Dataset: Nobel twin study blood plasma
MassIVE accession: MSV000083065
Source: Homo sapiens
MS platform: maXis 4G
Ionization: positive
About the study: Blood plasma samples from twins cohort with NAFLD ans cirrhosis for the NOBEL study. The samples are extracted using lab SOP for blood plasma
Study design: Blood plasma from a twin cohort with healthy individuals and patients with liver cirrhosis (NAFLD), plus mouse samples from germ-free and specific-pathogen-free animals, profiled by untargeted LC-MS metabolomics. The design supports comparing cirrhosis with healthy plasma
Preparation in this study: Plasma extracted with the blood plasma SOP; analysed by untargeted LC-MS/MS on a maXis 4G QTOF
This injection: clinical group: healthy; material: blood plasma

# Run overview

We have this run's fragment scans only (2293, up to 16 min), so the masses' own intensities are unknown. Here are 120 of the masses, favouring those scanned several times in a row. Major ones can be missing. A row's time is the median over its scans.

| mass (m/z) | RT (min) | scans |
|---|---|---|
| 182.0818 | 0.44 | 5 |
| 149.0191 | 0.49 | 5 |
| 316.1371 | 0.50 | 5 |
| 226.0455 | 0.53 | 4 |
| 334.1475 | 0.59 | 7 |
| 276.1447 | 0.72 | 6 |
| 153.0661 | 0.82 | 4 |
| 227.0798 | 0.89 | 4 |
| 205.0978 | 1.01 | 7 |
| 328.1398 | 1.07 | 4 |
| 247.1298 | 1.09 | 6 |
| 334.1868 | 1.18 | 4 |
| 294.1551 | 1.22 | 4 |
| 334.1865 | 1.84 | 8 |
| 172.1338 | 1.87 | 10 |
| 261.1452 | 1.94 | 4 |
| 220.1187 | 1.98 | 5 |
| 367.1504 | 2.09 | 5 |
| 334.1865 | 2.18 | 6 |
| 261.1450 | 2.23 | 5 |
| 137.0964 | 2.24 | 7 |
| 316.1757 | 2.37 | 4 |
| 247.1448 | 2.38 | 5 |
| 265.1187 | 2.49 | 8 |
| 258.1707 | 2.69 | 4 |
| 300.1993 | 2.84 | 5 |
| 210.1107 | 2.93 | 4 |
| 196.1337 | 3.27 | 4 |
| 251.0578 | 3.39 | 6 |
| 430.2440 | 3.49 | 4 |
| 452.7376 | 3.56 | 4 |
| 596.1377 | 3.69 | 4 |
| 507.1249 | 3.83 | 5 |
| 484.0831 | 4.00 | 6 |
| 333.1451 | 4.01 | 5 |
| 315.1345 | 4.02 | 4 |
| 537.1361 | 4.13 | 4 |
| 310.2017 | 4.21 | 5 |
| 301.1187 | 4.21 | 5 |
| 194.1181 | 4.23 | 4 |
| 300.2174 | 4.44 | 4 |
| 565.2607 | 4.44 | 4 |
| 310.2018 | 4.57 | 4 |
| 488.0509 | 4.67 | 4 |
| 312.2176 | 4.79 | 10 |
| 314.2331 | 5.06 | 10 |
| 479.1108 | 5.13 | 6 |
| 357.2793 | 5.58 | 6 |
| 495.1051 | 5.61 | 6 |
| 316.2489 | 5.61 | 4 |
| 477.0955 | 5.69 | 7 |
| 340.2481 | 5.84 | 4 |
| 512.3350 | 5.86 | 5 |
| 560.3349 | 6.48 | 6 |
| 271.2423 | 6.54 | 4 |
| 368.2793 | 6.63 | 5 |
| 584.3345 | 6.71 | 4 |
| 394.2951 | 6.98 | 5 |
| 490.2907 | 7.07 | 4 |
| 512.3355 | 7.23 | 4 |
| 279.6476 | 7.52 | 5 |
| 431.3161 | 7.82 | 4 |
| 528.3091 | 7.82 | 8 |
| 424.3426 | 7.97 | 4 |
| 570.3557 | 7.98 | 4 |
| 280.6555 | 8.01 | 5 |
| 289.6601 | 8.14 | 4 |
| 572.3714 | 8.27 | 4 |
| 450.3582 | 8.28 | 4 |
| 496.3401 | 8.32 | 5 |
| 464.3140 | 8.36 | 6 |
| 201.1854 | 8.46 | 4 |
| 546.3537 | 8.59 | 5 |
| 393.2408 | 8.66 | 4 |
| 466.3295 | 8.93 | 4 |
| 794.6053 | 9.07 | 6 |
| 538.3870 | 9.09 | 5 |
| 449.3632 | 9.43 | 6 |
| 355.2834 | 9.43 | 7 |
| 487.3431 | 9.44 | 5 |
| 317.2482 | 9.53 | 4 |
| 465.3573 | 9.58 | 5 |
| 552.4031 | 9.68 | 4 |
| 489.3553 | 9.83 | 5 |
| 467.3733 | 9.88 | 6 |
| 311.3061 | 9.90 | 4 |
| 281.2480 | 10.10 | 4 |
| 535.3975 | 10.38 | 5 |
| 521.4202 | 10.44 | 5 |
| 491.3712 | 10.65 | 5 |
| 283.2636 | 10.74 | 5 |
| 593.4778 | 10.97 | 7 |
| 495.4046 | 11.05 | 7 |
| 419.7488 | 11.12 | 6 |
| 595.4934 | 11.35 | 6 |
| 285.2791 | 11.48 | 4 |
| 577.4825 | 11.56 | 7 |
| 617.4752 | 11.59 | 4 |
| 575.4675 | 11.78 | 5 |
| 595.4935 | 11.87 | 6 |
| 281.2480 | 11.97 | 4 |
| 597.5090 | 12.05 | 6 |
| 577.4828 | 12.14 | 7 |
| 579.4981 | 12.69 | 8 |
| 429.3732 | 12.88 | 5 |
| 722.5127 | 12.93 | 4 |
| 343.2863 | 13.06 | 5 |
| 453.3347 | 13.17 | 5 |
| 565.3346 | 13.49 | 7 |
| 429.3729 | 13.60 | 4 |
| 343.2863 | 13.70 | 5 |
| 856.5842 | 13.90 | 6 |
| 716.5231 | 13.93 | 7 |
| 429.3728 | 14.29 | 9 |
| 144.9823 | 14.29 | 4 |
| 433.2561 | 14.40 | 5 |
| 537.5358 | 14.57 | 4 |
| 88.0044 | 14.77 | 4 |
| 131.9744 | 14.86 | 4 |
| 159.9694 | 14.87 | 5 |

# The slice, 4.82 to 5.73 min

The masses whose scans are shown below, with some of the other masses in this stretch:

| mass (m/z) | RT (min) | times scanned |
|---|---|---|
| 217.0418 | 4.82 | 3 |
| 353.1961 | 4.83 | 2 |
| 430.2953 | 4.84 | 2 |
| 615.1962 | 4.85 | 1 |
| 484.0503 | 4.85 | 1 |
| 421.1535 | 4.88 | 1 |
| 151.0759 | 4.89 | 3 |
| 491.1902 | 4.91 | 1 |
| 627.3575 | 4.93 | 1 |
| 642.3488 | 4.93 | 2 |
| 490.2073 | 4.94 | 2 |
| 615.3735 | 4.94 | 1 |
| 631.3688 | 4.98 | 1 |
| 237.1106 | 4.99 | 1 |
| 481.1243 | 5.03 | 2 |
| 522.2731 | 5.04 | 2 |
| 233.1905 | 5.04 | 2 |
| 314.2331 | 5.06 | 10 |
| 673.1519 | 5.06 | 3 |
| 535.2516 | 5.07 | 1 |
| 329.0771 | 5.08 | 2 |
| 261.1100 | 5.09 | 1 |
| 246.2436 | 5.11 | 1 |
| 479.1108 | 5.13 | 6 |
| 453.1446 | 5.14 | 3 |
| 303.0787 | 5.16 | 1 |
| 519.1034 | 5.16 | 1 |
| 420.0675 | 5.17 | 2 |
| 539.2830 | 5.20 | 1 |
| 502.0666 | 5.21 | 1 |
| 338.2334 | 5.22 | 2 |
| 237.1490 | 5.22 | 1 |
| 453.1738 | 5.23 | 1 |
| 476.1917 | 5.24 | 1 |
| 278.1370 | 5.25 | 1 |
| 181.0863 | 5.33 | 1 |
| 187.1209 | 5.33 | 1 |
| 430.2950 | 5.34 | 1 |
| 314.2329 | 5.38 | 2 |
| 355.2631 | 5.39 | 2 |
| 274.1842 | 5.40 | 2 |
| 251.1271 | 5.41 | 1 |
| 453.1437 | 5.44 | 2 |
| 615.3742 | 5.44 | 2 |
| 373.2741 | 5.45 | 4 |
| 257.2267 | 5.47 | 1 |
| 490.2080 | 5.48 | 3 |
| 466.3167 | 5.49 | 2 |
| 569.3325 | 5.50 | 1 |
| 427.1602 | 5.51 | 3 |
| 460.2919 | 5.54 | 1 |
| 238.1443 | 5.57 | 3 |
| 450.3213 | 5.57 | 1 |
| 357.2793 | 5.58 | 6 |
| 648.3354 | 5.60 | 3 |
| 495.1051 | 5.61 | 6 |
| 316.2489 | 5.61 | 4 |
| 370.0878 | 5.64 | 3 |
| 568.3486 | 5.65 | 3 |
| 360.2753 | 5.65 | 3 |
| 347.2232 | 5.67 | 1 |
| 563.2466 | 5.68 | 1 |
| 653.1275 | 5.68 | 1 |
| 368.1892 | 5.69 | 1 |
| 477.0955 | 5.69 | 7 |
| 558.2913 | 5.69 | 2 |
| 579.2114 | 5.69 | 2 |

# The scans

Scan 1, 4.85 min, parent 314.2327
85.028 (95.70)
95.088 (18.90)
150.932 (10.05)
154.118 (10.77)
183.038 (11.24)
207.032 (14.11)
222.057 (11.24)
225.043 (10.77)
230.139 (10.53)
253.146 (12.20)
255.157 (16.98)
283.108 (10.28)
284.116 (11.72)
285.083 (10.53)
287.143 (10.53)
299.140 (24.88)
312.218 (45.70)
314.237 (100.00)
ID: Small ions: 85.028 C4H5O2+.

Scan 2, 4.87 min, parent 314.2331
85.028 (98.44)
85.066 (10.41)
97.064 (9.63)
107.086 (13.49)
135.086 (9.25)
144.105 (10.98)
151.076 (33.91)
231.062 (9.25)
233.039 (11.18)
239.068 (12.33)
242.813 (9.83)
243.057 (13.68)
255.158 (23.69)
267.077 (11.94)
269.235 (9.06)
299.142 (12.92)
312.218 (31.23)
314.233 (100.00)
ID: Best ion formula, uncertain: C17H32NO4+.
Peaks:
- 314.233 = C17H32NO4+ precursor
- 151.076 = C9H11O2+
- 107.086 = C8H11+
- 85.066 = C5H9O+
- 85.028 = C4H5O2+

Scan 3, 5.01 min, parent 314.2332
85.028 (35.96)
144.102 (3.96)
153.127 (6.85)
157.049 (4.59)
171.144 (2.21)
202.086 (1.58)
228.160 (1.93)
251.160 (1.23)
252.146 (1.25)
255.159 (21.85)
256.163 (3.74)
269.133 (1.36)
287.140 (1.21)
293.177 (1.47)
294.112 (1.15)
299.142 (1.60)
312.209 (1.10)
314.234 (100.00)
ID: acylcarnitine; CAR 10:1; C17H31NO4; [M+H]+.
Peaks:
- 314.234 = C17H32NO4+ precursor
- 255.159 = C14H23O4+ (C3H9N lost)
- 228.160 = C12H22NO3+ (C5H10O lost)
- 153.127 = C10H17O+
- 144.102 = C7H14NO2+
- 85.028 = C4H5O2+

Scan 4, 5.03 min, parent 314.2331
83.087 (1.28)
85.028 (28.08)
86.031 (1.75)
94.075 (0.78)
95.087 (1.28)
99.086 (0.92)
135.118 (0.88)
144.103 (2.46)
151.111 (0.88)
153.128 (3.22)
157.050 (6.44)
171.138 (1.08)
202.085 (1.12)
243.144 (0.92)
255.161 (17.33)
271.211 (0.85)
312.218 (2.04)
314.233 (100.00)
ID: acylcarnitine; CAR 10:1; C17H31NO4; [M+H]+.
Peaks:
- 314.233 = C17H32NO4+ precursor
- 157.050 = C7H9O4+
- 153.128 = C10H17O+
- 85.028 = C4H5O2+

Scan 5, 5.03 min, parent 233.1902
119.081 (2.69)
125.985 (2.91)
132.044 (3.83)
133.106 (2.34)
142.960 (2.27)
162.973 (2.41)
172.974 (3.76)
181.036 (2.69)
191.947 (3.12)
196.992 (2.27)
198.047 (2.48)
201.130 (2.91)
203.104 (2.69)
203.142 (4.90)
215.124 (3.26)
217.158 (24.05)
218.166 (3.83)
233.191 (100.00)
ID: Best ion formula, uncertain: C16H25O+. A better scan would help confirm this.

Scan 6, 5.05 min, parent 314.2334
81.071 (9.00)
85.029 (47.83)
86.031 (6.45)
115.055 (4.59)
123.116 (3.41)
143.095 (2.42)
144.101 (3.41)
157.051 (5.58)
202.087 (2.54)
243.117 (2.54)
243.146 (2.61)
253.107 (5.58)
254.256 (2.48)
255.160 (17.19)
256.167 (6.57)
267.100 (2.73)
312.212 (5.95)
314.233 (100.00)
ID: [M+H]+ of CAR 10:1, C17H31NO4 (rule-based lipid annotation).
Peaks:
- 314.233 = C17H32NO4+ precursor
- 255.160 = C14H23O4+ (C3H9N lost)
- 115.055 = C9H7+
- 85.029 = C4H5O2+
- 81.071 = C6H9+

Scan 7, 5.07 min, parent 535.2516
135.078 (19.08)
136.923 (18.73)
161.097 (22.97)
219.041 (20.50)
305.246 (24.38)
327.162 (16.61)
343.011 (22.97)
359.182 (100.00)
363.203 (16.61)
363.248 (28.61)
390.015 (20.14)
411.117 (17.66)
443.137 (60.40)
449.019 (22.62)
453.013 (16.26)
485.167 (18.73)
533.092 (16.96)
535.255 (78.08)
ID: Best ion formula, uncertain: C26H40NaO10+.

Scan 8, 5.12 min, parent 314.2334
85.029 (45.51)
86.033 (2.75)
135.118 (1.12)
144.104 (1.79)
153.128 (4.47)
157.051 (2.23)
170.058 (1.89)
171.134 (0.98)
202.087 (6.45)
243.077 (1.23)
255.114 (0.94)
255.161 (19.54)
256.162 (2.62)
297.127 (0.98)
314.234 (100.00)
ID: Fragments are those of a acylcarnitine. Mass fits CAR 10:1, C17H31NO4, as [M+H]+. Double-bond position and branching are not determined.
Peaks:
- 314.234 = C17H32NO4+ precursor
- 153.128 = C10H17O+
- 85.029 = C4H5O2+

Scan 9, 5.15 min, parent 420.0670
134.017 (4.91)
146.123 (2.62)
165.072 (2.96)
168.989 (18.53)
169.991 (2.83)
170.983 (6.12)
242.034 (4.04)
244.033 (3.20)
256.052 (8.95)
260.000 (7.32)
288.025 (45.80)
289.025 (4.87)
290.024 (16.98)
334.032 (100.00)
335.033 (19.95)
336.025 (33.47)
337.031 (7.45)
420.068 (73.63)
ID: Neutral losses: C5H8O4 to 288.025. Ranked ion formulas (unconfirmed): C15H16F2N3O7S+, score 0.14.

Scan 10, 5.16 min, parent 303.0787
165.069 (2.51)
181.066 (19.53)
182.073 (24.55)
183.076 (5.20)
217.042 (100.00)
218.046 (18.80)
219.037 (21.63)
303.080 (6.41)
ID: Best ion formula, uncertain: C17H16ClO3+.
Peaks:
- 303.080 = C17H16ClO3+ precursor
- 217.042 = C13H10ClO+ (C4H6O2 lost)
- 182.073 = C13H10O+•
- 181.066 = C13H9O+

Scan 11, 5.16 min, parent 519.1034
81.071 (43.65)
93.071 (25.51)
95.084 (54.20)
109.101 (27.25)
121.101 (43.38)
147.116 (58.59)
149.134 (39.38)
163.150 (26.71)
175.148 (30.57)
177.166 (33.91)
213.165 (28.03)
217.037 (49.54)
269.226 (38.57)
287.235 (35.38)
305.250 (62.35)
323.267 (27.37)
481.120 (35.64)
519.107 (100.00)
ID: Small ions: 121.101 C9H13+, 109.101 C8H13+, 93.071 C7H9+.

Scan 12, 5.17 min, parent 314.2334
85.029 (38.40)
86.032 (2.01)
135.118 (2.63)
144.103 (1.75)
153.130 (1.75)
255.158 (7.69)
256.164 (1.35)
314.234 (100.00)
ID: Fragments are those of a acylcarnitine. Mass fits CAR 10:1, C17H31NO4, as [M+H]+. The chain is known only by its carbons and double bonds.
Peaks:
- 314.234 = C17H32NO4+ precursor
- 255.158 = C14H23O4+ (C3H9N lost)
- 144.103 = C7H14NO2+
- 135.118 = C10H15+
- 85.029 = C4H5O2+

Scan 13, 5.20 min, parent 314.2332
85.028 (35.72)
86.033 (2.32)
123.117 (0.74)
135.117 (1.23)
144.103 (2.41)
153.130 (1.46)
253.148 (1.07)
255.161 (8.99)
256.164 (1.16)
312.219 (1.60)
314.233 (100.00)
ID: Fragments are those of a acylcarnitine. Mass fits CAR 10:1, C17H31NO4, as [M+H]+. The chain is known only by its carbons and double bonds.
Peaks:
- 314.233 = C17H32NO4+ precursor
- 144.103 = C7H14NO2+
- 85.028 = C4H5O2+

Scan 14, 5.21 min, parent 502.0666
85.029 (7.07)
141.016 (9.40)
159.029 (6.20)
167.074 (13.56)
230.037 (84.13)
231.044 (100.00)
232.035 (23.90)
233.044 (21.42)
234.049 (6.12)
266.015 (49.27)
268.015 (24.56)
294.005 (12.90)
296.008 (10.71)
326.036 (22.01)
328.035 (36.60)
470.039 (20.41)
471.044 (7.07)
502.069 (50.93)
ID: Best ion formula, uncertain: C21H22Cl2NO9+.
Chance of each structure for C21H21Cl2NO9 [M+H]+:
- 11% COC(=O)Cc1cc(OC2OC(C(=O)O)C(O)C(O)C2O)ccc1Nc1c(Cl)cccc1Cl (in silico)
- 89% none of these
Peaks:
- 502.069 = C21H22Cl2NO9+ precursor
- 470.039 = C20H18Cl2NO8+ (CH4O lost)
- 328.035 = C11H16Cl2NO6+
- 326.036 = C15H14Cl2NO3+
- 296.008 = C10H12Cl2NO5+
- 294.005 = C11H12Cl2O5+•
- 268.015 = C9H12Cl2NO4+
- 266.015 = C13H10Cl2NO+
- 233.044 = C12H9O5+
- 230.037 = C13H9ClNO+
- 167.074 = C12H9N+•
- 159.029 = C6H7O5+
- 85.029 = C4H5O2+

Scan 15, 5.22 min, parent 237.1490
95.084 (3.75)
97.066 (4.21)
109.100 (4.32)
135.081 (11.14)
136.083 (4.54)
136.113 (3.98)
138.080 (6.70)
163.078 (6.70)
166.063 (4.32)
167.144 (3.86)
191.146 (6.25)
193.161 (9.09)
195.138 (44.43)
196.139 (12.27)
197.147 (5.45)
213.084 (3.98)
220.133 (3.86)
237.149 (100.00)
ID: Composition C14H21O3+; not identified further.
Peaks:
- 237.149 = C14H21O3+ precursor
- 195.138 = C12H19O2+ (C2H2O lost)
- 167.144 = C11H19O+ (C3H2O2 lost)
- 135.081 = C9H11O+
- 97.066 = C6H9O+

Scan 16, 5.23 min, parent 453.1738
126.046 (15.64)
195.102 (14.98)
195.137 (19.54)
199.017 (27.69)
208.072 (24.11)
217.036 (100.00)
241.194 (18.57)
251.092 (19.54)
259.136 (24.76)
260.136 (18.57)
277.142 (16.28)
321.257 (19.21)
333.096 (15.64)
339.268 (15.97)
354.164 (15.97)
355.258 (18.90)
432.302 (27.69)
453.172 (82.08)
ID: Neutral losses: C6H8O6 to 277.142.

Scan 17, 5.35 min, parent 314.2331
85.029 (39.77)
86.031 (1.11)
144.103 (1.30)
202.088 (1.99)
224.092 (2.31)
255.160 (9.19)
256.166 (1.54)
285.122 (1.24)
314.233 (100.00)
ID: CAR 10:1, C17H31NO4, [M+H]+; acylcarnitine by its class-specific fragments. The chain is known only by its carbons and double bonds.
Peaks:
- 314.233 = C17H32NO4+ precursor
- 255.160 = C14H23O4+ (C3H9N lost)
- 85.029 = C4H5O2+

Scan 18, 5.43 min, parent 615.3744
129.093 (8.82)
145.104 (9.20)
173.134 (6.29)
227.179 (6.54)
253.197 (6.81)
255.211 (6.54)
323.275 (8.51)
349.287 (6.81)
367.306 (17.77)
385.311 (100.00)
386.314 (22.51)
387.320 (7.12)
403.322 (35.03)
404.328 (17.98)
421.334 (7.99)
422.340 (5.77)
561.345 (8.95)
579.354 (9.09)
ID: Likely formula C32H54O11 ([M+H]+, ion C32H55O11+). Likely class: Steroids and steroid derivatives.
Peaks:
- 579.354 = C32H51O9+ (2 H2O lost)
- 561.345 = C32H49O8+ (3 H2O lost)
- 421.334 = C26H45O4+
- 404.328 = C26H44O3+•
- 403.322 = C26H43O3+
- 385.311 = C26H41O2+
- 323.275 = C24H35+
- 255.211 = C19H27+
- 253.197 = C19H25+
- 227.179 = C17H23+

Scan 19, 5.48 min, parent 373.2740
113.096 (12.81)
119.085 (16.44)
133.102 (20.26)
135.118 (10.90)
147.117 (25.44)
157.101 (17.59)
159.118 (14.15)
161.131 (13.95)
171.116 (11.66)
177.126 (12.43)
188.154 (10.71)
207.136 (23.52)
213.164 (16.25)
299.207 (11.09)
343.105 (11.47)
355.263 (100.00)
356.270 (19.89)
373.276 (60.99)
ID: Composition C24H37O3+; not identified further. Likely class: Steroids and steroid derivatives.
Peaks:
- 373.276 = C24H37O3+ precursor
- 355.263 = C24H35O2+ (H2O lost)
- 213.164 = C16H21+
- 157.101 = C12H13+
- 147.117 = C11H15+
- 135.118 = C10H15+
- 119.085 = C9H11+
- 113.096 = C7H13O+

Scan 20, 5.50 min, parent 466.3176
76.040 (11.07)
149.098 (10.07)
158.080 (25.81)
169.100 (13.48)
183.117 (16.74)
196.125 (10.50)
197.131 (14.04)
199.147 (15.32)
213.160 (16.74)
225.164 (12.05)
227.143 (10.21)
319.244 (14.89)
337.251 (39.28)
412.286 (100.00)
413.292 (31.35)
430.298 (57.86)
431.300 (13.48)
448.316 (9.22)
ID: Composition C26H44NO6+; not identified further. Likely class: Steroids and steroid derivatives.
Peaks:
- 430.298 = C26H40NO4+ (2 H2O lost)
- 412.286 = C26H38NO3+ (3 H2O lost)
- 319.244 = C24H31+
- 227.143 = C16H19O+
- 225.164 = C17H21+
- 196.125 = C15H16+•
- 183.117 = C14H15+

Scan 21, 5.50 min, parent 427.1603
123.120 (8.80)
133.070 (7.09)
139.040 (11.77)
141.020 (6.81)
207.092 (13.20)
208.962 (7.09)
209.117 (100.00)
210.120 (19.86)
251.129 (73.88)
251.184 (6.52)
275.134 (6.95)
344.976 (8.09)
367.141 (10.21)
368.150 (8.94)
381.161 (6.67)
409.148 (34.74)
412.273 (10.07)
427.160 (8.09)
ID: Composition C20H27O10+; not identified further.
Peaks:
- 427.160 = C20H27O10+ precursor
- 409.148 = C20H25O9+ (H2O lost)
- 367.141 = C18H23O8+ (C2H4O2 lost)
- 251.129 = C14H19O4+
- 209.117 = C12H17O3+
- 139.040 = C7H7O3+

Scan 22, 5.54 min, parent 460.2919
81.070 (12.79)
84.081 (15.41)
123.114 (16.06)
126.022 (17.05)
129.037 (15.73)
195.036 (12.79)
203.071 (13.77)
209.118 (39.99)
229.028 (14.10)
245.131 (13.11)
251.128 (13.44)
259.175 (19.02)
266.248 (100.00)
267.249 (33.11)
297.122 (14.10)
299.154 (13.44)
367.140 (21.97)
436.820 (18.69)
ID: Small ions: 84.081 C5H10N+, 81.070 C6H9+. Commonly read as 84.081 (lysine or pipecolate immonium), though other structures fit.

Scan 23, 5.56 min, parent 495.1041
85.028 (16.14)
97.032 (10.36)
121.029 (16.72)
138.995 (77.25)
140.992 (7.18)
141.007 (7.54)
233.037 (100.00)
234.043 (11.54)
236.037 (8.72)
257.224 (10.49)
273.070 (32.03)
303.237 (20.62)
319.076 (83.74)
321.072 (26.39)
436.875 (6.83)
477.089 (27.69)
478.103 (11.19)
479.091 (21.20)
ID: Best ion formula, uncertain: C23H24ClO10+. A better scan would help confirm this.

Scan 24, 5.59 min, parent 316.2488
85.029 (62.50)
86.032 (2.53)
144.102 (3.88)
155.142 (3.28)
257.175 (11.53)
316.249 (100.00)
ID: Lipid: CAR 10:0 (C17H33NO4, [M+H]+). The spectrum gives chain length, not branching or attachment site.
Peaks:
- 316.249 = C17H34NO4+ precursor
- 257.175 = C14H25O4+ (C3H9N lost)
- 144.102 = C7H14NO2+
- 85.029 = C4H5O2+

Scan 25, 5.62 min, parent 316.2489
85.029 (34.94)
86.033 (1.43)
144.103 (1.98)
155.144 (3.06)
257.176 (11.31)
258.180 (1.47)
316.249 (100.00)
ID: CAR 10:0, C17H33NO4, [M+H]+; acylcarnitine by its class-specific fragments.
Peaks:
- 316.249 = C17H34NO4+ precursor
- 257.176 = C14H25O4+ (C3H9N lost)
- 155.144 = C10H19O+
- 85.029 = C4H5O2+

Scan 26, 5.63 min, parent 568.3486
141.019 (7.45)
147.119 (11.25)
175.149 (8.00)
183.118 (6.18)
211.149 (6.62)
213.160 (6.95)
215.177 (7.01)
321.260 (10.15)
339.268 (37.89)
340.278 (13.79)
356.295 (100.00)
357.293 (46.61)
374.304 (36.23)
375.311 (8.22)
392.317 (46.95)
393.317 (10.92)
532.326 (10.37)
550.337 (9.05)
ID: Likely formula C30H49NO9 ([M+H]+, ion C30H50NO9+). Likely class: Steroids and steroid derivatives.
Chance of each structure for C30H49NO9 [M+H]+:
- 12% CC(CCC(N)=O)C1CCC2C3CCC4CC(OC5OC(C(=O)O)C(O)C(O)C5O)CCC4(C)C3CC(O)C12C (in silico)
- 88% none of these
Peaks:
- 550.337 = C30H48NO8+ (H2O lost)
- 532.326 = C30H46NO7+ (2 H2O lost)
- 392.317 = C24H42NO3+
- 375.311 = C21H43O5+
- 356.295 = C24H38NO+
- 340.278 = C24H36O+•
- 339.268 = C24H35O+
- 211.149 = C16H19+
- 183.118 = C14H15+
- 141.019 = C6H5O4+

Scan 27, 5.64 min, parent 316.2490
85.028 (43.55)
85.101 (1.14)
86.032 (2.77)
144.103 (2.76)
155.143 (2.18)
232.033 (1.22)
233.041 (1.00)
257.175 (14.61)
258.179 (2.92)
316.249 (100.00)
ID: CAR 10:0, C17H33NO4, [M+H]+; acylcarnitine by its class-specific fragments. The spectrum gives chain length, not branching or attachment site.
Peaks:
- 316.249 = C17H34NO4+ precursor
- 257.175 = C14H25O4+ (C3H9N lost)
- 155.143 = C10H19O+
- 144.103 = C7H14NO2+
- 85.028 = C4H5O2+

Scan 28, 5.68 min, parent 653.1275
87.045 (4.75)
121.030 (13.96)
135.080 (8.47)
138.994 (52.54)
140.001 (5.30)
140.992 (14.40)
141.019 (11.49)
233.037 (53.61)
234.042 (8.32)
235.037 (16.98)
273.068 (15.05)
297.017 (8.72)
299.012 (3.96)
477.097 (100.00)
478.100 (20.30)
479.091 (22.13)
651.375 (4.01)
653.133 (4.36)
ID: Neutral losses: C6H8O6 to 477.097. Small ions: 141.019 C6H5O4+.

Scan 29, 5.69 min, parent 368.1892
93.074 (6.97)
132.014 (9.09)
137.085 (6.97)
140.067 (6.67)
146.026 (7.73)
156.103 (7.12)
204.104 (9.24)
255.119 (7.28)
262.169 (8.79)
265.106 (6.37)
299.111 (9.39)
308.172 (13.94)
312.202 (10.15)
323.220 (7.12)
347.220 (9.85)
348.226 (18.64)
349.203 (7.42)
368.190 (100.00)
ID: Small ions: 156.103 C8H14NO2+.

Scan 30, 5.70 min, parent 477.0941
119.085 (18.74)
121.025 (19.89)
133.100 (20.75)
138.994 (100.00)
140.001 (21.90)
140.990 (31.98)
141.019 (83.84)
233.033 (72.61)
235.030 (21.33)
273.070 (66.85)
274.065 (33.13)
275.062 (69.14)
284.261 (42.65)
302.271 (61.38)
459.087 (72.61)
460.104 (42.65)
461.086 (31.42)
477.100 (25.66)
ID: Best ion formula, uncertain: C23H22ClO9+. A better scan would help confirm this.

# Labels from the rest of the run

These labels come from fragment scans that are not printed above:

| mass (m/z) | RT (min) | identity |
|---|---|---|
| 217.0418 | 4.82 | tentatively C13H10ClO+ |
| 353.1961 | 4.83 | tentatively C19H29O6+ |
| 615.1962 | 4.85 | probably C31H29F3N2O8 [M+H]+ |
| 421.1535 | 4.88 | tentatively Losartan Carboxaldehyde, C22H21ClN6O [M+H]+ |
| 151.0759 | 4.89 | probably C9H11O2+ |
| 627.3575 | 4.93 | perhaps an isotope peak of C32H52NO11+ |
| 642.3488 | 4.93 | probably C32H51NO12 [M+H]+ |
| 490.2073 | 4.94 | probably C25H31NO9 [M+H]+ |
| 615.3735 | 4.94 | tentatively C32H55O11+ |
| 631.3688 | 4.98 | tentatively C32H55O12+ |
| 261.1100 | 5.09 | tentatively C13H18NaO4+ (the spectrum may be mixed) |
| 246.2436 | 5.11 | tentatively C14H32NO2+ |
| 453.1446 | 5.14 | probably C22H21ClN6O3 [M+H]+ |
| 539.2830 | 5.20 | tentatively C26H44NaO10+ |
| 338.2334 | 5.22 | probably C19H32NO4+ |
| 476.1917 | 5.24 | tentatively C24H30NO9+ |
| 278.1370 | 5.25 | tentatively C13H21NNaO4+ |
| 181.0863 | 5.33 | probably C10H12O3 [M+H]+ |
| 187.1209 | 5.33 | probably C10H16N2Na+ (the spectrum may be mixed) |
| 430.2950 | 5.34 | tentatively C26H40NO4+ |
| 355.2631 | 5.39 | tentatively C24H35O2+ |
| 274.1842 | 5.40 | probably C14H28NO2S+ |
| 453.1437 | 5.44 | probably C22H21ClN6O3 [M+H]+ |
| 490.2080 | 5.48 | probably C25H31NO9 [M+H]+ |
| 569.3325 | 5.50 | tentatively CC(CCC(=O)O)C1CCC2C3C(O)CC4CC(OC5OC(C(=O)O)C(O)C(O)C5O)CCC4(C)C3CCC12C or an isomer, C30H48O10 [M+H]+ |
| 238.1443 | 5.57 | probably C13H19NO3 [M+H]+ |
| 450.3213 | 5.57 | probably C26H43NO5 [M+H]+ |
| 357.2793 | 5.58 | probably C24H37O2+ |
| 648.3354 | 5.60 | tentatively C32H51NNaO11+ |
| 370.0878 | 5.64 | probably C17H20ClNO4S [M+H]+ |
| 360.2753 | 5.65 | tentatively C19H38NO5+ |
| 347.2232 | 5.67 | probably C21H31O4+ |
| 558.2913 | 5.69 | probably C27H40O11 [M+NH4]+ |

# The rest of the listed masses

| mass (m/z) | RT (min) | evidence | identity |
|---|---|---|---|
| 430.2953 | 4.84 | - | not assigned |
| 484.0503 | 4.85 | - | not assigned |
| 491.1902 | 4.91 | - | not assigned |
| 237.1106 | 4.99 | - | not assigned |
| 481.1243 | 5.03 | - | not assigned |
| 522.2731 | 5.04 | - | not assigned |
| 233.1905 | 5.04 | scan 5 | tentatively C16H25O+ |
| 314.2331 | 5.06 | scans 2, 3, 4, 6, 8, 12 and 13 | CAR 10:1, C17H31NO4 [M+H]+ |
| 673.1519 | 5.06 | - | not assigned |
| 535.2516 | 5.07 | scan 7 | tentatively C26H40NaO10+ |
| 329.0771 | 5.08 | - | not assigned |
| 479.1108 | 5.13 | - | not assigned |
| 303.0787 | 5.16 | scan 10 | tentatively C17H16ClO3+ |
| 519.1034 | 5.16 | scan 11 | not assigned |
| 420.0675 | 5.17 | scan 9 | not assigned |
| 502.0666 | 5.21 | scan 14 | tentatively C21H22Cl2NO9+ |
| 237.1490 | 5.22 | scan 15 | C14H21O3+ |
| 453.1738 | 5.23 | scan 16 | not assigned |
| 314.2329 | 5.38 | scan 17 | CAR 10:1, C17H31NO4 [M+H]+ |
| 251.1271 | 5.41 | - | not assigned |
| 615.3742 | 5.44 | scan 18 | probably C32H54O11 [M+H]+ |
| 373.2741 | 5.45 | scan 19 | C24H37O3+ |
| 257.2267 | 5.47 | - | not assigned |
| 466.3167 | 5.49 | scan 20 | C26H44NO6+ |
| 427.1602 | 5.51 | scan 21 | C20H27O10+ |
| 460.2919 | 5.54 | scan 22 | not assigned |
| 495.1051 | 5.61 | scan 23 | tentatively C23H24ClO10+ |
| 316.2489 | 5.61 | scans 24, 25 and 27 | CAR 10:0, C17H33NO4 [M+H]+ |
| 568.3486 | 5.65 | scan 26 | probably C30H49NO9 [M+H]+ |
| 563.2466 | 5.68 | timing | probably [M+Na]+ of the molecule that gives 558.2913 (C27H40O11) |
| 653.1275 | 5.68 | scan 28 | not assigned |
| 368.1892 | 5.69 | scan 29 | not assigned |
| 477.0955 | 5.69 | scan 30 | tentatively C23H22ClO9+ |
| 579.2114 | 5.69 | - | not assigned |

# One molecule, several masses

- At 5.69 min, 2 masses probably come from one molecule, C27H40O11: 558.2913 [M+NH4]+ and 563.2466 [M+Na]+.